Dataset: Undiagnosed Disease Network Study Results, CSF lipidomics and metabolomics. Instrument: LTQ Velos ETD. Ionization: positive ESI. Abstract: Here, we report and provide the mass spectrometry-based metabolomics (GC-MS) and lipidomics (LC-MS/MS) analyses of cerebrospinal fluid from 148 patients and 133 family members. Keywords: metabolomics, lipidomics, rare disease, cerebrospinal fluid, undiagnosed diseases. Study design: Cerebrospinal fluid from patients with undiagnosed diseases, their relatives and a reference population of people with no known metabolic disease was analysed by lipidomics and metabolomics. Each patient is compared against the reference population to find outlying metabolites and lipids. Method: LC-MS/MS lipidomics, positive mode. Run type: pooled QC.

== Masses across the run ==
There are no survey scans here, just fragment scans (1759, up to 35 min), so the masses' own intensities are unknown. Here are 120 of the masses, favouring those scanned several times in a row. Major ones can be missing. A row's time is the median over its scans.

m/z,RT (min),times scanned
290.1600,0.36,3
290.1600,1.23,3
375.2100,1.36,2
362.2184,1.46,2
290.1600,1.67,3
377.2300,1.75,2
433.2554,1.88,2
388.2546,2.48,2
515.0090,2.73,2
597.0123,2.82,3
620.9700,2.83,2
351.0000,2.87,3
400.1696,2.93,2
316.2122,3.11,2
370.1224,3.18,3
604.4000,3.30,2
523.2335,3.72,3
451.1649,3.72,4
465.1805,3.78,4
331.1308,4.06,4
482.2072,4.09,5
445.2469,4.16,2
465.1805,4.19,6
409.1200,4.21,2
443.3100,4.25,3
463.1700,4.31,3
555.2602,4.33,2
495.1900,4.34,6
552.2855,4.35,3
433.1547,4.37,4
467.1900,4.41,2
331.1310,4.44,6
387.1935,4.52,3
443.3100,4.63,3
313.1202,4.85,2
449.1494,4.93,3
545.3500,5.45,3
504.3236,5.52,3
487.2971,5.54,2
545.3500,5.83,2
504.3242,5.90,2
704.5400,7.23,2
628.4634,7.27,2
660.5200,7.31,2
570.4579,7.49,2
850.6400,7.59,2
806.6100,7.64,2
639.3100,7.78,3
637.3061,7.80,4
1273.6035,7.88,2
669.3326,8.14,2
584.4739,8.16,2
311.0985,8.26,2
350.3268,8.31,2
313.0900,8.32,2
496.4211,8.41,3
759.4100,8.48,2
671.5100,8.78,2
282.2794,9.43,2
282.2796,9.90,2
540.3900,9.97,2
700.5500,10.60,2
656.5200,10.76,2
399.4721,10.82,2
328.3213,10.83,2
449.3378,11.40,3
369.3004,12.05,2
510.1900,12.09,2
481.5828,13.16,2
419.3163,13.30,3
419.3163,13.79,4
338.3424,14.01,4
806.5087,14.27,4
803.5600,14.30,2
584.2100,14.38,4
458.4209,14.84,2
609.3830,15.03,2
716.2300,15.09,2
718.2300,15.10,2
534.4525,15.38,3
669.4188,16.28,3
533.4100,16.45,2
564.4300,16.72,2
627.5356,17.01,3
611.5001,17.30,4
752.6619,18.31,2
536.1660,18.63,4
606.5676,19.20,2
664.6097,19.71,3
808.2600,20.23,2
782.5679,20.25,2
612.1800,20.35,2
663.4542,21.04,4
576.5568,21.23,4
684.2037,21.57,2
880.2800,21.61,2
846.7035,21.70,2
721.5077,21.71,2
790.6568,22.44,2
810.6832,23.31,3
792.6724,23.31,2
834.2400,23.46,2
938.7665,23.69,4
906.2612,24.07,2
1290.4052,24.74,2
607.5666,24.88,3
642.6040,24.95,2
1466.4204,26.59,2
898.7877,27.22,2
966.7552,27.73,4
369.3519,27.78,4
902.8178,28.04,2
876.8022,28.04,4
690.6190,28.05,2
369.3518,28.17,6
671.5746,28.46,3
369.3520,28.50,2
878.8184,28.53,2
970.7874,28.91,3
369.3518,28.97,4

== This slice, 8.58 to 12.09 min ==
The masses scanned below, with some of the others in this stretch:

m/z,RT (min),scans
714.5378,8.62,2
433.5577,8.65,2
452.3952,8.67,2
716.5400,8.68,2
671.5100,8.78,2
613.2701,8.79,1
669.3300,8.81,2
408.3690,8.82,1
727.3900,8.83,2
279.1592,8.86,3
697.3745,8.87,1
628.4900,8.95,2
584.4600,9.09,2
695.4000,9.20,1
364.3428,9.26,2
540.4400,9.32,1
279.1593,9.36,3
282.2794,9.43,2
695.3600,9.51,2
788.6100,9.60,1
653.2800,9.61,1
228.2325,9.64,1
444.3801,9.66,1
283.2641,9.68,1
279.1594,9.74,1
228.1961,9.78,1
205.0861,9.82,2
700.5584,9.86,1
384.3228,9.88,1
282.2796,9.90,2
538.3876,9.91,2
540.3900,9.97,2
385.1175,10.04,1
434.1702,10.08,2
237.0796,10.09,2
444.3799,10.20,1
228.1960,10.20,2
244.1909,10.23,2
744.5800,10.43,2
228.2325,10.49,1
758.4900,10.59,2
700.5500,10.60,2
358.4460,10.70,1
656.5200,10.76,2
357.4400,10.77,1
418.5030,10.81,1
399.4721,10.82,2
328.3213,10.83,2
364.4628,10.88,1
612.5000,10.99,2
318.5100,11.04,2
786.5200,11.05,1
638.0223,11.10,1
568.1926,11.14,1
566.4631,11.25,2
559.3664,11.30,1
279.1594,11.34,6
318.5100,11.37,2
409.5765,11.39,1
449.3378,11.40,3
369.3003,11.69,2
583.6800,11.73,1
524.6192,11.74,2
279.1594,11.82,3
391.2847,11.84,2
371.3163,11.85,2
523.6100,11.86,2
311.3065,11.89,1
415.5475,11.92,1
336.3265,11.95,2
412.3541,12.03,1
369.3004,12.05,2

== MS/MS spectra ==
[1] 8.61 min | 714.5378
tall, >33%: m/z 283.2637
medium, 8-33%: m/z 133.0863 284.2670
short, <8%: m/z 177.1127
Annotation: Likely CCCCCCCCCCCCCCCC(=O)OCCOCCOCCOCCOCCOCCOCCOCCOCCOCCO or a close isomer (C36H72O12, [M+NH4]+).
Peak assignments: 133.0863: C6H13O3+; 283.2637: C18H35O2+

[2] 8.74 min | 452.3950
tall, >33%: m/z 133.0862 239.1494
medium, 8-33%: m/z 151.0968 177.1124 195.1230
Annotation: Tentatively CCCCCCCCCCCCCCOCCOCCOCCOCCOCCO or a related isomer (C24H50O6, [M+NH4]+). Likely class: Organooxygen compounds.
Peak assignments: 151.0968: C6H15O4+; 195.1230: C8H19O5+; 239.1494: C10H23O6+

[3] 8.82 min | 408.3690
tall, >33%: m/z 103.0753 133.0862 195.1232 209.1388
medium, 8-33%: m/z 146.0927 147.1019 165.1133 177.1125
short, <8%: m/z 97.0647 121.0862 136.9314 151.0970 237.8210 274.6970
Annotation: Fragments with one fitting formula: 151.0970 C6H15O4+, 147.1019 C7H15O3+, 146.0927 C5H12N3O2+, 133.0862 C6H13O3+, 103.0753 C5H11O2+. Possible markers: 133.0862 (polyethylene glycol unit).

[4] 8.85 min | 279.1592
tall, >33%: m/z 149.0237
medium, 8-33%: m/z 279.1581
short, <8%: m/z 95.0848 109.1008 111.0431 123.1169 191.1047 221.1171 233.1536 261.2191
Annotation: Tentatively Dibutyl phthalate, CCCCOC(=O)c1ccccc1C(=O)OCCCC or a related isomer (C16H22O4, [M+H]+).
Peak assignments: 149.0237: C8H5O3+; 279.1581: precursor

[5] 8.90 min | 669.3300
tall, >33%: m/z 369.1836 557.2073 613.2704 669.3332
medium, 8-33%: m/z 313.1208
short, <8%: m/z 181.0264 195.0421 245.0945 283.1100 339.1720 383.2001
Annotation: Candidate ion formulas, none certain: C41H46N2NaO5+ 0.44.

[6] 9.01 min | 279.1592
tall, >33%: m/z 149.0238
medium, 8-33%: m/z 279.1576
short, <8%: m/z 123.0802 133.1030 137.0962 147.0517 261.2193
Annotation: Tentatively Dibutyl phthalate, CCCCOC(=O)c1ccccc1C(=O)OCCCC or a related isomer (C16H22O4, [M+H]+). Likely class: Benzene and substituted derivatives.
Peak assignments: 149.0238: C8H5O3+; 279.1576: precursor

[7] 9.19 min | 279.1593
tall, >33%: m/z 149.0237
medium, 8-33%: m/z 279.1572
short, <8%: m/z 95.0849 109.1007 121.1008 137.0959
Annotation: Tentatively Dibutyl phthalate, CCCCOC(=O)c1ccccc1C(=O)OCCCC or a related isomer (C16H22O4, [M+H]+).
Peak assignments: 149.0237: C8H5O3+; 279.1572: precursor

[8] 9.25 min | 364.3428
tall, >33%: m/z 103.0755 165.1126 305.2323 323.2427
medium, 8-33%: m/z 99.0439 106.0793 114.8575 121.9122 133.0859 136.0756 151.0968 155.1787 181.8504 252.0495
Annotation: Fragments with one fitting formula: 165.1126 C7H17O4+, 151.0968 C6H15O4+, 133.0859 C6H13O3+, 103.0755 C5H11O2+. Possible markers: 133.0859 (polyethylene glycol unit).

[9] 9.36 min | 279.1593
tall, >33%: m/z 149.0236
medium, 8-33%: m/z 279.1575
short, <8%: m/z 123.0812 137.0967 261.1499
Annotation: Tentatively Dibutyl phthalate, CCCCOC(=O)c1ccccc1C(=O)OCCCC or a related isomer (C16H22O4, [M+H]+).
Peak assignments: 149.0236: C8H5O3+; 279.1575: precursor

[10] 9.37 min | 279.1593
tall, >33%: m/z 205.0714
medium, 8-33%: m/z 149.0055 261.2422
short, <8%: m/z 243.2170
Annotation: Ion formula C16H23O4+; adduct and structure open. A better scan would help confirm this. Much of the strong signal is not assigned to this ion.

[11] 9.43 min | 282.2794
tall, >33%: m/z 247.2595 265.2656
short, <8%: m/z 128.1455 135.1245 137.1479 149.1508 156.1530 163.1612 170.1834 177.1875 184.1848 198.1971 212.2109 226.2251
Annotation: Ion formula probably C18H36NO+. Much of the strong signal is not assigned to this ion.

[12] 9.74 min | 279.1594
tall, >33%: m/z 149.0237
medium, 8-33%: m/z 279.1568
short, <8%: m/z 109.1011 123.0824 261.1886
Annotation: Tentatively Dibutyl phthalate, CCCCOC(=O)c1ccccc1C(=O)OCCCC or a related isomer (C16H22O4, [M+H]+). Likely class: Benzene and substituted derivatives.
Peak assignments: 109.1011: C8H13+; 149.0237: C8H5O3+; 279.1568: precursor

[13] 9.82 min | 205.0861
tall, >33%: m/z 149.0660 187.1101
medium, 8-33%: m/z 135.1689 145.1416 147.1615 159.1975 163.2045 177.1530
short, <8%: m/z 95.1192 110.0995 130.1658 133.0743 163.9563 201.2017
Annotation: Ion formula probably C12H13O3+. A better scan would help confirm this. Much of the strong signal is not assigned to this ion.

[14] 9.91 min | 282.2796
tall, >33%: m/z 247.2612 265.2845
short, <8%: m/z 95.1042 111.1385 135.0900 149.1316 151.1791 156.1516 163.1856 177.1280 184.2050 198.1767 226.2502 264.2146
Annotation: Ion formula probably C18H36NO+. Much of the strong signal is not assigned to this ion.

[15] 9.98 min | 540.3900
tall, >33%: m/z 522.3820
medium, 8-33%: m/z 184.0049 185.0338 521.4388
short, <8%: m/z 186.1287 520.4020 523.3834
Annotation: Candidate ion formulas, none certain: C30H54NO7+ 0.91. If right, neutral C30H53NO7, [M+H]+. Under C30H54NO7+: fragments: 522.3820 C30H52NO6+, 186.1287 C13H16N+.

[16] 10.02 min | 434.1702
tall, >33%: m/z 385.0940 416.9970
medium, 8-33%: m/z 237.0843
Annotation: Ion formula probably C22H26F2N3O2S+. A better scan would help confirm this. Much of the strong signal is not assigned to this ion.

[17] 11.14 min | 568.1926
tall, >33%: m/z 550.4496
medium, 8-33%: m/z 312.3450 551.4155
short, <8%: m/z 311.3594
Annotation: Likely siloxane background ion. A better scan would help confirm this.

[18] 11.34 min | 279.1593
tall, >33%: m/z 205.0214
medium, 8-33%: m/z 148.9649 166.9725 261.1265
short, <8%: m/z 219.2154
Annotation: Ion formula C16H23O4+; adduct and structure open. A better scan would help confirm this. Much of the strong signal is not assigned to this ion.

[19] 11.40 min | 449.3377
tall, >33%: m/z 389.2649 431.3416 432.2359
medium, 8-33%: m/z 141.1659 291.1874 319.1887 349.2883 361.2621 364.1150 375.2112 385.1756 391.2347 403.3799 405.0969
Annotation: Ion formula probably C26H45N2O4+. A better scan would help confirm this.

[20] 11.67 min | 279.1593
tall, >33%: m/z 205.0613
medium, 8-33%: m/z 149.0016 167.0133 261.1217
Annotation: Ion formula C16H23O4+; adduct and structure open. A better scan would help confirm this. Much of the strong signal is not assigned to this ion.

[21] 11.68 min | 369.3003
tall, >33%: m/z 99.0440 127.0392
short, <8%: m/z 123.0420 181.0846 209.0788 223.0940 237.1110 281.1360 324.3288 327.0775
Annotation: Ion formula C22H41O4+; adduct and structure open. A better scan would help confirm this.
Peak assignments: 99.0440: C5H7O2+; 127.0392: C6H7O3+

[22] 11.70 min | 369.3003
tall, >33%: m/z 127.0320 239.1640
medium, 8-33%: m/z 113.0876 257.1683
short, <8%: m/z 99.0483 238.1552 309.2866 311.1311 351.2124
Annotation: Ion formula C22H41O4+; adduct and structure open. Much of the strong signal is not assigned to this ion.

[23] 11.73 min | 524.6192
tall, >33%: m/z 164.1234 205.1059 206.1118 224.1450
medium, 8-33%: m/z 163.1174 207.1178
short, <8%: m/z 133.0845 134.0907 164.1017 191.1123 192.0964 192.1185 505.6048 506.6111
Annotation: Likely inorganic or metal-containing ion. A better scan would help confirm this.

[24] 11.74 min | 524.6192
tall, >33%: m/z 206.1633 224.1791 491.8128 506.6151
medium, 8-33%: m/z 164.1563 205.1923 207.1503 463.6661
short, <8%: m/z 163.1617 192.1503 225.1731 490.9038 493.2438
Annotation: Likely inorganic or metal-containing ion. A better scan would help confirm this.

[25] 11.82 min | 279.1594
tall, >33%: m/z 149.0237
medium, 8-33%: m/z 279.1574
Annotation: C16H23O4+; most likely C16H22O4 as [M+H]+. No structure assigned.
Possible structures for C16H22O4 [M+H]+ (probability): Dibutyl phthalate, CCCCOC(=O)c1ccccc1C(=O)OCCCC, p=0.25; Diisobutyl phthalate, CC(C)COC(=O)c1ccccc1C(=O)OCC(C)C, p=0.06; Octyl hydrogen phthalate, CCCCCCCCOC(=O)c1ccccc1C(=O)O, p=0.05; something else, p=0.64
Peak assignments: 149.0237: C8H5O3+; 279.1574: precursor

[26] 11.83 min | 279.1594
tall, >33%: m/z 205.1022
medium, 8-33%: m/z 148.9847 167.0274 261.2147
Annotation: Ion formula probably C16H23O4+.

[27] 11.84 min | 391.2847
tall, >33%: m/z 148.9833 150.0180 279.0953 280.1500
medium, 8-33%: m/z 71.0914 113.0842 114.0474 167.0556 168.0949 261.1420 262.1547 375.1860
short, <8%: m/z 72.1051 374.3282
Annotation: Ion formula probably C24H39O4+. A better scan would help confirm this. Much of the strong signal is not assigned to this ion.

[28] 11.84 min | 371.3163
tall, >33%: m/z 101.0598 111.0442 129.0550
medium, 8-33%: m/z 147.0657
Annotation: Likely Di(2-ethylhexyl) adipate, CCCCC(CC)COC(=O)CCCCC(=O)OCC(CC)CCCC (C22H42O4, [M+H]+).
Possible structures for C22H42O4 [M+H]+ (probability): Di(2-ethylhexyl) adipate, CCCCC(CC)COC(=O)CCCCC(=O)OCC(CC)CCCC, p=0.76; Dioctyl adipate, CCCCCCCCOC(=O)CCCCC(=O)OCCCCCCCC, p=0.07; something else, p=0.17
Peak assignments: 101.0598: C5H9O2+; 111.0442: C6H7O2+; 129.0550: C6H9O3+; 147.0657: C6H11O4+

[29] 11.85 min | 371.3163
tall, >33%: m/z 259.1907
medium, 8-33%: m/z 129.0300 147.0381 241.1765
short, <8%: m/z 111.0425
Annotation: C22H43O4+; most likely C22H42O4 as [M+H]+. No structure assigned. Likely class: Fatty Acyls.
Possible structures for C22H42O4 [M+H]+ (probability): Di(2-ethylhexyl) adipate, CCCCC(CC)COC(=O)CCCCC(=O)OCC(CC)CCCC, p=0.37; Dioctyl adipate, CCCCCCCCOC(=O)CCCCC(=O)OCCCCCCCC, p=0.15; something else, p=0.48
Peak assignments: 259.1907: C14H27O4+

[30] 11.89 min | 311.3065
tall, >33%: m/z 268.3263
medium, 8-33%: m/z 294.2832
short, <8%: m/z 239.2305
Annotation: Ion formula probably C19H39N2O+. A better scan would help confirm this. Much of the strong signal is not assigned to this ion.

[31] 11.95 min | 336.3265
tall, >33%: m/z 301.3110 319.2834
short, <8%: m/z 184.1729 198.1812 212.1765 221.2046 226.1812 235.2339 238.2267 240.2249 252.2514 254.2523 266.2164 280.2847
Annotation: Ion formula C22H42NO+; adduct and structure open. A better scan would help confirm this. Much of the strong signal is not assigned to this ion.

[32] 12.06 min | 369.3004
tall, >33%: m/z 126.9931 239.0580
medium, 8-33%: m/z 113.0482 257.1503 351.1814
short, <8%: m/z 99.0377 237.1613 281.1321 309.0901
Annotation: Ion formula probably C22H41O4+. Much of the strong signal is not assigned to this ion.

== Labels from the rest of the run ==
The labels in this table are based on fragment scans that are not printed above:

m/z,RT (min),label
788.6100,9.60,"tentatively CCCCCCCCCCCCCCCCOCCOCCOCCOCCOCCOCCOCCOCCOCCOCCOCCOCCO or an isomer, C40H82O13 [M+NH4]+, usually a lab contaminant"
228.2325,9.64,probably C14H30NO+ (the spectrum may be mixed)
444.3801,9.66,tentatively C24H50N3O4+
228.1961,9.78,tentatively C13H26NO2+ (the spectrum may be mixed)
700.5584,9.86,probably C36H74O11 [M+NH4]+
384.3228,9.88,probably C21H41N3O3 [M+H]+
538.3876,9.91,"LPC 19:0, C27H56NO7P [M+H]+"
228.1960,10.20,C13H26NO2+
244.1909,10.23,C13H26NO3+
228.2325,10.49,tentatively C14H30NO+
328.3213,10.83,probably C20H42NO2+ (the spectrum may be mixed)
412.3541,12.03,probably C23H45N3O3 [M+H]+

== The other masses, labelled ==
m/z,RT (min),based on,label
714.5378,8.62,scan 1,"likely CCCCCCCCCCCCCCCC(=O)OCCOCCOCCOCCOCCOCCOCCOCCOCCOCCO or an isomer, C36H72O12 [M+NH4]+, usually a lab contaminant"
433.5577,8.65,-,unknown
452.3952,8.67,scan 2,"tentatively CCCCCCCCCCCCCCOCCOCCOCCOCCOCCO or an isomer, C24H50O6 [M+NH4]+, usually a lab contaminant"
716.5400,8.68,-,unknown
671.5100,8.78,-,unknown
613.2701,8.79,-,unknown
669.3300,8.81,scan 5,unknown
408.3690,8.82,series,"probably a PEG-type polymer or detergent, in a series 44.026 Da apart in neutral mass"
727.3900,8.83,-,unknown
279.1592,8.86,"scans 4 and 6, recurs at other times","tentatively Dibutyl phthalate or an isomer, C16H22O4 [M+H]+, usually a lab contaminant (perhaps background, or a peak's tail)"
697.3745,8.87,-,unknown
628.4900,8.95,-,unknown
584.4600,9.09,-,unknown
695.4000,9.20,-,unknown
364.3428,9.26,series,"probably a PEG-type polymer or detergent, in a series 44.026 Da apart in neutral mass"
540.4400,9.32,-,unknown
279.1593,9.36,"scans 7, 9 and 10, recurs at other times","tentatively Dibutyl phthalate or an isomer, C16H22O4 [M+H]+, usually a lab contaminant (perhaps background, or a peak's tail)"
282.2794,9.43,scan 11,tentatively C18H36NO+ (the spectrum may be mixed)
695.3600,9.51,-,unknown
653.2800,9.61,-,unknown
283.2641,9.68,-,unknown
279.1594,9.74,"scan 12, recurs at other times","tentatively Dibutyl phthalate or an isomer, C16H22O4 [M+H]+, usually a lab contaminant (perhaps background, or a peak's tail)"
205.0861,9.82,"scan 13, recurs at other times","tentatively C12H13O3+ (the spectrum may be mixed) (perhaps background, or a peak's tail)"
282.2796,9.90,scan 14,tentatively C18H36NO+ (the spectrum may be mixed)
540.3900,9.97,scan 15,unknown
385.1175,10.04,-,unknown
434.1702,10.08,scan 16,tentatively C22H26F2N3O2S+ (the spectrum may be mixed)
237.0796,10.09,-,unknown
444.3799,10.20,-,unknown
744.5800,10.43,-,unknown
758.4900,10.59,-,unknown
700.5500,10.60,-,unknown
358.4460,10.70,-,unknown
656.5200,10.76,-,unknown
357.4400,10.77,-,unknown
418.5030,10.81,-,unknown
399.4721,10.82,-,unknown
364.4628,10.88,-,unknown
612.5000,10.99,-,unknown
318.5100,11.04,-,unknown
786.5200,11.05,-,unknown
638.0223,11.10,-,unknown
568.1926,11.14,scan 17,probably a siloxane background ion
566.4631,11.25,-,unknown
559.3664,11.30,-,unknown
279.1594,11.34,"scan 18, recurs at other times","probably C16H23O4+ (the spectrum may be mixed) (perhaps background, or a peak's tail)"
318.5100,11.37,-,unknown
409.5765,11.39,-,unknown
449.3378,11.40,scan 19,tentatively C26H45N2O4+
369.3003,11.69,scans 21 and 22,probably C22H41O4+
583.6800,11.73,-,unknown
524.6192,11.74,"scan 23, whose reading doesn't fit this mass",unknown
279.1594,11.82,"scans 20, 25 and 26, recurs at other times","probably C16H22O4 [M+H]+ (perhaps background, or a peak's tail)"
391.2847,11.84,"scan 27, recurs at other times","tentatively C24H39O4+ (the spectrum may be mixed) (perhaps background, or a peak's tail)"
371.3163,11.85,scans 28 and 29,"likely Di(2-ethylhexyl) adipate, C22H42O4 [M+H]+, usually a lab contaminant"
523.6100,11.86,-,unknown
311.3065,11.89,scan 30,tentatively C19H39N2O+ (the spectrum may be mixed)
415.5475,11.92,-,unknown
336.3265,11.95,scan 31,probably C22H42NO+ (the spectrum may be mixed)
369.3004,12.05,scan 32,tentatively C22H41O4+ (the spectrum may be mixed)